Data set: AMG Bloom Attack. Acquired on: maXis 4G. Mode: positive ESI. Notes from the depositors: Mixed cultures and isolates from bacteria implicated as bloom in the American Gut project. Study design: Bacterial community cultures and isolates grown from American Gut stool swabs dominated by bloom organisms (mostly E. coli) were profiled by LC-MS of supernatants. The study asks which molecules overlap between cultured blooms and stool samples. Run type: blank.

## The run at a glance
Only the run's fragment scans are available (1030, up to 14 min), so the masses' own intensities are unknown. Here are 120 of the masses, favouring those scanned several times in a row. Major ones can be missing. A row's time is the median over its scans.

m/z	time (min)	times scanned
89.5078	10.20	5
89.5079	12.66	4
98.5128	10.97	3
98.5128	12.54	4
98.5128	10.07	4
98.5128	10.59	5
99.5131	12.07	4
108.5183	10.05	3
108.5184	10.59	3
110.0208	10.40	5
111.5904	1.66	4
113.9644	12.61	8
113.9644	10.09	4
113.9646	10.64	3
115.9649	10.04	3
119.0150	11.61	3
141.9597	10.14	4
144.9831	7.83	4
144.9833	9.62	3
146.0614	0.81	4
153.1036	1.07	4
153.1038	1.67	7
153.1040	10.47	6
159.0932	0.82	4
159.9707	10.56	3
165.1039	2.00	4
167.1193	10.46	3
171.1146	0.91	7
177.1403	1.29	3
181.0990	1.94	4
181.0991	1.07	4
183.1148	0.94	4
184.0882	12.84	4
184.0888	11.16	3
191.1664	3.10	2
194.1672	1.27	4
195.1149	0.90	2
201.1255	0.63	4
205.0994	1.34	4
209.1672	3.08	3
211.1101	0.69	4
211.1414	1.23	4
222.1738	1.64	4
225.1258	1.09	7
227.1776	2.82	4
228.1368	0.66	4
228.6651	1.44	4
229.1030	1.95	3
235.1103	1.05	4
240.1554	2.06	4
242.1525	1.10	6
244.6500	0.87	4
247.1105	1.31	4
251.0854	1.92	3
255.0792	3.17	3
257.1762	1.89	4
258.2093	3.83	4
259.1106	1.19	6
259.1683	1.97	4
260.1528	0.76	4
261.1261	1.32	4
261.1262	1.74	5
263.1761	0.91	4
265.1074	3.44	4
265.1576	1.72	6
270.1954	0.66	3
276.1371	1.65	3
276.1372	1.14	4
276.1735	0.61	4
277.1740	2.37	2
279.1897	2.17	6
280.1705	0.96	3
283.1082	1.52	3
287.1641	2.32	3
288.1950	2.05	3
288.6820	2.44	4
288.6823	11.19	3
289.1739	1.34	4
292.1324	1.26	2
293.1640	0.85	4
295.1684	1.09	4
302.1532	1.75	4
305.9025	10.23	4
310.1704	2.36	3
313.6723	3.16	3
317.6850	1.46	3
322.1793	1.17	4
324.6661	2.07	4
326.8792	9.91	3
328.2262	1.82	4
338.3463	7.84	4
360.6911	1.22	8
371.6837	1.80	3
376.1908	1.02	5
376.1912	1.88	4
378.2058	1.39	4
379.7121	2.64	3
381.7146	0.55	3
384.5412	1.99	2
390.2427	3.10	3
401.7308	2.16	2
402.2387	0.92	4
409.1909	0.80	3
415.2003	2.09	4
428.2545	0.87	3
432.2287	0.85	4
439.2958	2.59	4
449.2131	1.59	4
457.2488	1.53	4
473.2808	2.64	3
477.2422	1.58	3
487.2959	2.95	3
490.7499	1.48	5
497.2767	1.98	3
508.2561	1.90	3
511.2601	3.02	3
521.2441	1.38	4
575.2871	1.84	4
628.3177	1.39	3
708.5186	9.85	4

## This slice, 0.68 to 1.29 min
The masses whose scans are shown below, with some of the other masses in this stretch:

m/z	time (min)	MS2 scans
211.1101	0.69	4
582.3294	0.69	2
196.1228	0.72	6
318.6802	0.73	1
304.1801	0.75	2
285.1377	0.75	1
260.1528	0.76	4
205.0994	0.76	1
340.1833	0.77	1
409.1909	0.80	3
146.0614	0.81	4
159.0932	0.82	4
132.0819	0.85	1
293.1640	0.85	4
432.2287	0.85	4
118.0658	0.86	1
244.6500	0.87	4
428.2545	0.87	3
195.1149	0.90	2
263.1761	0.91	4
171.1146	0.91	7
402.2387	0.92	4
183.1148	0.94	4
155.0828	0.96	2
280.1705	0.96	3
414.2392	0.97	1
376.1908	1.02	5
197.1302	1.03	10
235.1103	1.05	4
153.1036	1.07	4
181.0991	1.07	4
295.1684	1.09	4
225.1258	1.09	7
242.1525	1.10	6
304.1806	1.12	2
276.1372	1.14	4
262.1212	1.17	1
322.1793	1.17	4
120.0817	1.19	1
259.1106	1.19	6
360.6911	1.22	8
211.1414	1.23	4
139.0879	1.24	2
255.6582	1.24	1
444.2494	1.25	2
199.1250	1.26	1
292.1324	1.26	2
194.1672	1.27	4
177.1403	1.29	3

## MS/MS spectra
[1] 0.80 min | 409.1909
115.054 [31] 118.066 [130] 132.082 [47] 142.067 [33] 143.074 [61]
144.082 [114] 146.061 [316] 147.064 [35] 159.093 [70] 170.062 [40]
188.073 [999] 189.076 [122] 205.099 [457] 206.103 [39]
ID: The ion is C22H25N4O4+.

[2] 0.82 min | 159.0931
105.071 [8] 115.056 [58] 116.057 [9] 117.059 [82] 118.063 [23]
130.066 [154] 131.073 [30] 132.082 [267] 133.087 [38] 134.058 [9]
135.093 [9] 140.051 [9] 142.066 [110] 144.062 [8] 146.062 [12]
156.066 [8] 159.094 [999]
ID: Mass differences fit NH3 to 142.066, HCN to 132.082. Ranked ion formulas (unconfirmed): C10H11N2+ 0.95. If right, neutral C10H10N2, [M+H]+. Under C10H11N2+: fragments: 142.066 C10H8N+, 132.082 C9H10N+, 130.066 C9H8N+, 115.056 C9H7+. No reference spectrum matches.

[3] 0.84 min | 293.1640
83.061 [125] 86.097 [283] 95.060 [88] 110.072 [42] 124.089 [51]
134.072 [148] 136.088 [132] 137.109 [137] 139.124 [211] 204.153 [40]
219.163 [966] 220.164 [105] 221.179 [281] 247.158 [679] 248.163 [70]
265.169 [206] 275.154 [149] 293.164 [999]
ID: Mass differences fit H2O to 275.154, CO to 265.169, CH2O2 to 247.158, C2H2O3 to 219.163. Ranked ion formulas (unconfirmed): C11H25N4O3S+ 0.56. If right, neutral C11H24N4O3S, [M+H]+. Under C11H25N4O3S+: assigned product ions: 275.154 C11H23N4O2S+, 265.169 C10H25N4O2S+, 247.158 C10H23N4OS+, 221.179 C9H25N4S+, 219.163 C9H23N4S+, 204.153 C9H22N3S+, 139.124 C8H15N2+, 136.088 C7H10N3+, 134.072 C7H8N3+, 95.060 C5H7N2+, 86.097 C5H12N+, 83.061 C4H7N2+. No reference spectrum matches.

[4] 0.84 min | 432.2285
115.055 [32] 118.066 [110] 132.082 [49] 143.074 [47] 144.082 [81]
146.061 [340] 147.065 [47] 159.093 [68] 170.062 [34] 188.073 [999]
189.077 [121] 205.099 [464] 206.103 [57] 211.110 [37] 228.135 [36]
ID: The ion is C21H30N5O5+.

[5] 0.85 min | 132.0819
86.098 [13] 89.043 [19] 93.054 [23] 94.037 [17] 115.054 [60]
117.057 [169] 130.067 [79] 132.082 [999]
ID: The ion is C9H10N+. This scan alone may not settle the call. Confidence 0.96.
Fragment ions:
- m/z 132.082 C9H10N+ (precursor)
- m/z 115.054 C9H7+ loss of NH3

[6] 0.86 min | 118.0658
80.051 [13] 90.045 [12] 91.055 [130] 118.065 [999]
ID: Tentative composition C8H8N+. Confidence 0.89.
Fragment ions:
- m/z 118.065 C8H8N+ (precursor)
- m/z 91.055 C7H7+ loss of HCN
- m/z 80.051 C5H6N+ loss of C3H2

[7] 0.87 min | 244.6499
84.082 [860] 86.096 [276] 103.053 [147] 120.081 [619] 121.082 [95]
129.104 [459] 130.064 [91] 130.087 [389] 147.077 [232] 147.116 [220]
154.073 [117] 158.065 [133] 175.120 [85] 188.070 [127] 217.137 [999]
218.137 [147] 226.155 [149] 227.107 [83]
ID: No formula scored well. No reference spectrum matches.

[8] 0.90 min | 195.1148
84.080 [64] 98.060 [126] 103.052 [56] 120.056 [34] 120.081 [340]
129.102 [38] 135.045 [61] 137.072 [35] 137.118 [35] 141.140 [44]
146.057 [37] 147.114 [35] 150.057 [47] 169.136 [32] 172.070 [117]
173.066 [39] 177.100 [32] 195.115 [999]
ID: Mass differences fit C2H7N to 150.057, C2H5NO2 to 120.081. No formula scored well. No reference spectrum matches.

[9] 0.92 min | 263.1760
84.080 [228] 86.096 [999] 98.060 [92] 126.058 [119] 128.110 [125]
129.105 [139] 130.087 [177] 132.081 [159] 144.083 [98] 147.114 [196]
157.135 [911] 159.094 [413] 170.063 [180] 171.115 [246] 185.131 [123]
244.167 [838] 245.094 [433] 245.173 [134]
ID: Tentative composition C15H23N2O2+. This scan alone may not settle the call. Confidence 0.71.
Fragment ions:
- m/z 185.131 C14H17+ loss of CH6N2O2
- m/z 171.115 C13H15+ loss of C2H8N2O2
- m/z 157.135 C8H17N2O+
- m/z 147.114 C6H15N2O2+
- m/z 132.081 C9H10N+
- m/z 130.087 C6H12NO2+
- m/z 98.060 C5H8NO+
- m/z 86.096 C5H12N+
- m/z 84.080 C5H10N+

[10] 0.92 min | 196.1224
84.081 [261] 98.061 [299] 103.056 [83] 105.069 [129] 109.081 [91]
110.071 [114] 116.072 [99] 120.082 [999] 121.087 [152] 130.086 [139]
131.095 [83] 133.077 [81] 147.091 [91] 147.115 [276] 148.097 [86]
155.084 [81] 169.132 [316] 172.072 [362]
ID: No formula scored well. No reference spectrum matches.

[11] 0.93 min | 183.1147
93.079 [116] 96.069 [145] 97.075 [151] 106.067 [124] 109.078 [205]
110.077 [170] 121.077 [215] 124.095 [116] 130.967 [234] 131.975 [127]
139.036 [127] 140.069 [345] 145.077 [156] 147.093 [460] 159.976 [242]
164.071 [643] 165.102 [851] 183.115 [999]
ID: The ion is C9H15N2O2+. This scan alone may not settle the call.

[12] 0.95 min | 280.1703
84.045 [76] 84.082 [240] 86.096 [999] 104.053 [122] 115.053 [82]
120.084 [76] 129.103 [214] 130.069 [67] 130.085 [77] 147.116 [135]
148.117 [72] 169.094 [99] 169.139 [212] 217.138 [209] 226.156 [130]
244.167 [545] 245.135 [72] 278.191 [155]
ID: Ranked ion formulas (unconfirmed): C19H22NO+ 0.78. If right, neutral C19H21NO, [M+H]+. Under C19H22NO+: fragments: 226.156 C16H20N+, 147.116 C11H15+, 115.053 C9H7+, 86.096 C5H12N+, 84.082 C5H10N+, 84.045 C4H6NO+. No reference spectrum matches.

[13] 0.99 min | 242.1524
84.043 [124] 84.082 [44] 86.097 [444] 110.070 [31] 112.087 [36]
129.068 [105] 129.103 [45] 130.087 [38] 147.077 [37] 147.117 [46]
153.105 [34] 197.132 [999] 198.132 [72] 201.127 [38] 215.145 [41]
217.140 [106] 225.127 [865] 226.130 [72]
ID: Tentative composition C11H20N3O3+. This scan alone may not settle the call.

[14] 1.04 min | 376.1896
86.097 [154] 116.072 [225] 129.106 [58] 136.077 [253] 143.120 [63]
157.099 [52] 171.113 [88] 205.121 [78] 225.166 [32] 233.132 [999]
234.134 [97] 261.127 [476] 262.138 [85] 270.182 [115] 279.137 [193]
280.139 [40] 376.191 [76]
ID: Likely Pro-Tyr-Pro, O=C(NC(Cc1ccc(O)cc1)C(=O)N1CCCC1C(=O)O)C1CCCN1 or a close isomer (C19H25N3O5, [M+H]+). Confidence 0.71.
Fragment ions:
- m/z 262.138 C10H20N3O5+
- m/z 233.132 C18H17+
- m/z 205.121 C13H17O2+
- m/z 171.113 C8H15N2O2+
- m/z 116.072 C5H10NO2+
- m/z 86.097 C5H12N+

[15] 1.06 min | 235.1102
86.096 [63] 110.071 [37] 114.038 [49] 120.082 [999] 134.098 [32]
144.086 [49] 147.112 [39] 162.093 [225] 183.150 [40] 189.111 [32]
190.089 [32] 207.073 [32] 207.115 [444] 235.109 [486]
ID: [M+H]+ of C12H14N2O3; a weak lead is CYCLO(-PHE-SER), O=C1NC(Cc2ccccc2)C(=O)NC1CO or something close to it. Confidence 0.57. Likely class: Carboxylic acids and derivatives. This scan alone may not settle the call.
Fragment ions:
- m/z 235.109 C12H15N2O3+ (precursor)
- m/z 120.082 C8H10N+

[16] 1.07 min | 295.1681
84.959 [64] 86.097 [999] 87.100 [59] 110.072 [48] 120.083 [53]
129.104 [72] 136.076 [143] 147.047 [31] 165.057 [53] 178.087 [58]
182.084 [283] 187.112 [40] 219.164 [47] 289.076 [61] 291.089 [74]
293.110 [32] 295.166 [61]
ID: [M+H]+ of C15H22N2O4; a weak lead is H-Leu-Tyr-OH, CC(C)CC(N)C(=O)NC(Cc1ccc(O)cc1)C(=O)O or something close to it. Confidence 0.65. Likely class: Carboxylic acids and derivatives.
Fragment ions:
- m/z 295.166 C15H23N2O4+ (precursor)
- m/z 187.112 C13H15O+
- m/z 178.087 C10H12NO2+
- m/z 136.076 C8H10NO+
- m/z 86.097 C5H12N+

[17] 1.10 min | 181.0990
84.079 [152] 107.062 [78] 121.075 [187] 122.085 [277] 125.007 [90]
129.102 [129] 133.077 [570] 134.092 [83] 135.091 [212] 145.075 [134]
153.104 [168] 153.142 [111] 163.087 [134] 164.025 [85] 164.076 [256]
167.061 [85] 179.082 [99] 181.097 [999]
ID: The ion is C9H13N2O2+. This scan alone may not settle the call. Confidence 0.93.
Fragment ions:
- m/z 181.097 C9H13N2O2+ (precursor)
- m/z 163.087 C9H11N2O+ loss of H2O
- m/z 153.104 C8H13N2O+ loss of CO
- m/z 145.075 C9H9N2+ loss of 2 H2O
- m/z 135.091 C8H11N2+ loss of CH2O2
- m/z 133.077 C8H9N2+ loss of CH4O2
- m/z 121.075 C7H9N2+ loss of C2H4O2
- m/z 84.079 C5H10N+ loss of C4H3NO2

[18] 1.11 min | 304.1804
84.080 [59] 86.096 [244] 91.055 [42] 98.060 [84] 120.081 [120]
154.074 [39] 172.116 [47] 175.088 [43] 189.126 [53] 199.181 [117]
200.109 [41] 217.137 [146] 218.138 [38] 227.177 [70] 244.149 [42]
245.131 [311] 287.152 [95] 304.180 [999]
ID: Mass differences fit NH3 to 287.152. Low-mass fragments fit 120.081 C8H10N+, 86.096 C5H12N+, 84.080 C5H10N+. Commonly read as 120.081 (phenylalanine immonium), 86.096 (leucine or isoleucine immonium), 84.080 (lysine or pipecolate immonium), though other structures fit. No formula scored well. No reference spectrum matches.

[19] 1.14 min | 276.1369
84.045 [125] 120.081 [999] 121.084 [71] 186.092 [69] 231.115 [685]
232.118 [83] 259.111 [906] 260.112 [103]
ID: The ion is C14H18N3O3+.

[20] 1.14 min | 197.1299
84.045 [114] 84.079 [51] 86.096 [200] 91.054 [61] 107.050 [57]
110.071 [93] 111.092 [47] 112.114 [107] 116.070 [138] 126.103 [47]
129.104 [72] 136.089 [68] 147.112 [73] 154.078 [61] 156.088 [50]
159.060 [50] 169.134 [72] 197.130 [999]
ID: Tentative composition C10H17N2O2+. This scan alone may not settle the call. Confidence 0.81.
Candidates for C10H16N2O2 [M+H]+, with the chance of each:
- Fasoracetam, O=C1CCC(C(=O)N2CCCCC2)N1, p=24%
- something else, p=76%
Fragment ions:
- m/z 197.130 C10H17N2O2+ (precursor)
- m/z 169.134 C9H17N2O+ loss of CO
- m/z 147.112 C6H15N2O2+ loss of C4H2
- m/z 116.070 C5H10NO2+ loss of C5H7N
- m/z 111.092 C6H11N2+ loss of C4H6O2
- m/z 107.050 C7H7O+ loss of C3H10N2O
- m/z 91.054 C7H7+
- m/z 86.096 C5H12N+
- m/z 84.079 C5H10N+
- m/z 84.045 C4H6NO+

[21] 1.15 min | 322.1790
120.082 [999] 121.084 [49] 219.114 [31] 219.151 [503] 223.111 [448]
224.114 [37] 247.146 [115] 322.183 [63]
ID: Likely Val-Phe-Gly, CC(C)C(N)C(=O)NC(Cc1ccccc1)C(=O)NCC(=O)O or a close isomer (C16H23N3O4, [M+H]+). Confidence 0.78. Likely class: Polypeptides.
Fragment ions:
- m/z 247.146 C14H19N2O2+ loss of C2H5NO2
- m/z 219.151 C13H19N2O+
- m/z 120.082 C8H10N+

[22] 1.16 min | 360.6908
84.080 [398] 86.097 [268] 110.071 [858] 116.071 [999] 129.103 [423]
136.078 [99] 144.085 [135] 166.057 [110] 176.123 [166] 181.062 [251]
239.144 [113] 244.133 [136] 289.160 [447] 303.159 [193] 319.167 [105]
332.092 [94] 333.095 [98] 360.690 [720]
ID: Low-mass fragments fit 116.071 C5H10NO2+, 86.097 C5H12N+, 84.080 C5H10N+. Commonly read as 86.097 (leucine or isoleucine immonium), 84.080 (lysine or pipecolate immonium), though other structures fit. No formula scored well. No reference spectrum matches.

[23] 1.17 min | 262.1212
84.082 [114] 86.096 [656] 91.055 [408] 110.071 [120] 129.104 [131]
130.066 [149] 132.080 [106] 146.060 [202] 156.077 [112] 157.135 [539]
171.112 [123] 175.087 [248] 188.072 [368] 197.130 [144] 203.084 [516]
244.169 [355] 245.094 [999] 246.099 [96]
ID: Tentative composition C13H16N3O3+.

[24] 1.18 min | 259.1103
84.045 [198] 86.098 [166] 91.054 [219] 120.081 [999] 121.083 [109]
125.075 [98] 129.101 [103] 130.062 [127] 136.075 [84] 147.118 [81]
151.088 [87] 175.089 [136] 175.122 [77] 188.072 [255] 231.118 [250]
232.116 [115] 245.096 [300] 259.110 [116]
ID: Tentative composition C14H15N2O3+. Confidence 0.64.
Fragment ions:
- m/z 259.110 C14H15N2O3+ (precursor)
- m/z 188.072 C11H10NO2+ loss of C3H5NO
- m/z 175.122 C11H15N2+ loss of C3O3
- m/z 151.088 C8H11N2O+
- m/z 136.075 C8H10NO+
- m/z 120.081 C8H10N+
- m/z 91.054 C7H7+
- m/z 84.045 C4H6NO+

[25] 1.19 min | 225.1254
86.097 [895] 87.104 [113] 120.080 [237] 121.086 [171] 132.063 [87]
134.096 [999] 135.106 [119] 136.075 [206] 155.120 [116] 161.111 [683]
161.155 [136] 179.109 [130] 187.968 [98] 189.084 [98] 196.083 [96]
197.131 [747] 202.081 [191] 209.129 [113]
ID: The ion is C11H17N2O3+. This scan alone may not settle the call. Confidence 0.96.
Candidates for C11H18N2O4 [M+H-H2O]+, with the chance of each:
- Pyroglutamylleucine, CC(C)CC(NC(=O)C1CCC(=O)N1)C(=O)O, p=15%
- CC(C)CC1NC(=O)C(CCC(=O)O)NC1=O, p=5%
- 3-(5-butan-2-yl-3,6-dioxopiperazin-2-yl)propanoic acid, CCC(C)C1NC(=O)C(CCC(=O)O)NC1=O, p=4%
- something else, p=76%
Fragment ions:
- m/z 136.075 C8H10NO+ loss of C3H7NO2
- m/z 134.096 C9H12N+ loss of C2H5NO3
- m/z 121.086 C5H13O3+
- m/z 120.080 C8H10N+
- m/z 86.097 C5H12N+

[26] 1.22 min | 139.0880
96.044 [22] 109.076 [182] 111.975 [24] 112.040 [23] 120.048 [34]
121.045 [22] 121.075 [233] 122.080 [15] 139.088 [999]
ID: Mass differences fit CH2O to 109.076. Ranked ion formulas (unconfirmed): C7H11N2O+ 0.68. If right, neutral C7H10N2O, [M+H]+. Under C7H11N2O+: fragment formulas: 121.075 C7H9N2+, 109.076 C6H9N2+, 96.044 C5H6NO+. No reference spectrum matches.

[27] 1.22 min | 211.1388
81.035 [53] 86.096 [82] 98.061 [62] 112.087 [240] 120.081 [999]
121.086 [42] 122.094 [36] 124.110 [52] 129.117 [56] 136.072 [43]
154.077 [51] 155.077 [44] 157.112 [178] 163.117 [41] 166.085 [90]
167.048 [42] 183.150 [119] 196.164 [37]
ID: No formula scored well. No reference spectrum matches.

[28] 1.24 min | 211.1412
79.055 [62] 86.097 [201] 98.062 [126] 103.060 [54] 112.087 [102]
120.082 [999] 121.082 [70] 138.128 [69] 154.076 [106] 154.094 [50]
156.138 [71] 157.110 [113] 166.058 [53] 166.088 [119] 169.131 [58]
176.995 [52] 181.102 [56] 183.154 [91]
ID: Mass differences fit 3 H2O to 157.110. Low-mass fragments fit 138.128 C9H16N+, 86.097 C5H12N+. Commonly read as 86.097 (leucine or isoleucine immonium), though other structures fit. No formula scored well. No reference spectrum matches.

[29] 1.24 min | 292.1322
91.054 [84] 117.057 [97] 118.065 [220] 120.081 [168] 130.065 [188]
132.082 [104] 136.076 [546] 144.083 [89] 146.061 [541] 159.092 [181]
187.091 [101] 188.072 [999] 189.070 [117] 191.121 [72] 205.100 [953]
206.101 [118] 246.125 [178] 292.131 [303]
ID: The ion is C14H18N3O4+.

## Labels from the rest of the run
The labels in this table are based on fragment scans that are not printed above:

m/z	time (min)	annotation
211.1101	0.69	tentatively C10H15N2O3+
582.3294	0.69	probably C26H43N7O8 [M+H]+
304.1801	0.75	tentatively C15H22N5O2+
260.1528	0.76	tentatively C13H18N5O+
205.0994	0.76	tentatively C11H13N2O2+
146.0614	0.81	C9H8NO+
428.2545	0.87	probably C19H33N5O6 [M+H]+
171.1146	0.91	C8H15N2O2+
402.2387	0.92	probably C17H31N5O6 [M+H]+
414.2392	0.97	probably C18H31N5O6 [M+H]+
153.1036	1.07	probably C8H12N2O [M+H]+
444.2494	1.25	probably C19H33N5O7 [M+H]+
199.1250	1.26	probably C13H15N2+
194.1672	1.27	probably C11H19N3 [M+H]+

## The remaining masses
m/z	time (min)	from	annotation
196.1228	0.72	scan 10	unlabelled
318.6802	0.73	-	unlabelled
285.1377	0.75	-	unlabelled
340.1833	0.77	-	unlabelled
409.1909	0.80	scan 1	probably C22H25N4O4+
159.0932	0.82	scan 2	unlabelled
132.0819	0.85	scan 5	probably C9H10N+
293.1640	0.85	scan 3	unlabelled
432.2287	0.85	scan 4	probably C21H30N5O5+
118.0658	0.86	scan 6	tentatively C8H8N+
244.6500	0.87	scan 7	unlabelled
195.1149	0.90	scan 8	unlabelled
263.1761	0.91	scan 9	tentatively C15H23N2O2+
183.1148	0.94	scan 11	probably C9H15N2O2+
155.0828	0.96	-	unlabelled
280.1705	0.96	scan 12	unlabelled
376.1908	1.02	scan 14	likely Pro-Tyr-Pro or an isomer, C19H25N3O5 [M+H]+
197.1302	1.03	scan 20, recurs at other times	tentatively C10H17N2O2+ (perhaps background, or a peak's tail)
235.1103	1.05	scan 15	tentatively CYCLO(-PHE-SER) or an isomer, C12H14N2O3 [M+H]+
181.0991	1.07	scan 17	probably C9H13N2O2+
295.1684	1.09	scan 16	tentatively H-Leu-Tyr-OH or an isomer, C15H22N2O4 [M+H]+
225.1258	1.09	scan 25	probably C11H17N2O3+
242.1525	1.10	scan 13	tentatively C11H20N3O3+
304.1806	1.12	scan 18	unlabelled
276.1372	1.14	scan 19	probably C14H18N3O3+
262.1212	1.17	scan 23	tentatively C13H16N3O3+
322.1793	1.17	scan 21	likely Val-Phe-Gly or an isomer, C16H23N3O4 [M+H]+
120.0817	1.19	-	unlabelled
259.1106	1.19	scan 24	tentatively C14H15N2O3+
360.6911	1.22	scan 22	unlabelled
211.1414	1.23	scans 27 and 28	unlabelled
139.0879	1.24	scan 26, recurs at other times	unlabelled (perhaps background, or a peak's tail)
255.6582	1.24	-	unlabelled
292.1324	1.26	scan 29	probably C14H18N3O4+
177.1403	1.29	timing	probably [M+H-NH3]+ of the molecule that gives 194.1672 (C11H19N3)

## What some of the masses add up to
- At 1.27 min, 2 masses probably come from one molecule, C11H19N3: 194.1672 [M+H]+ and 177.1403 [M+H-NH3]+.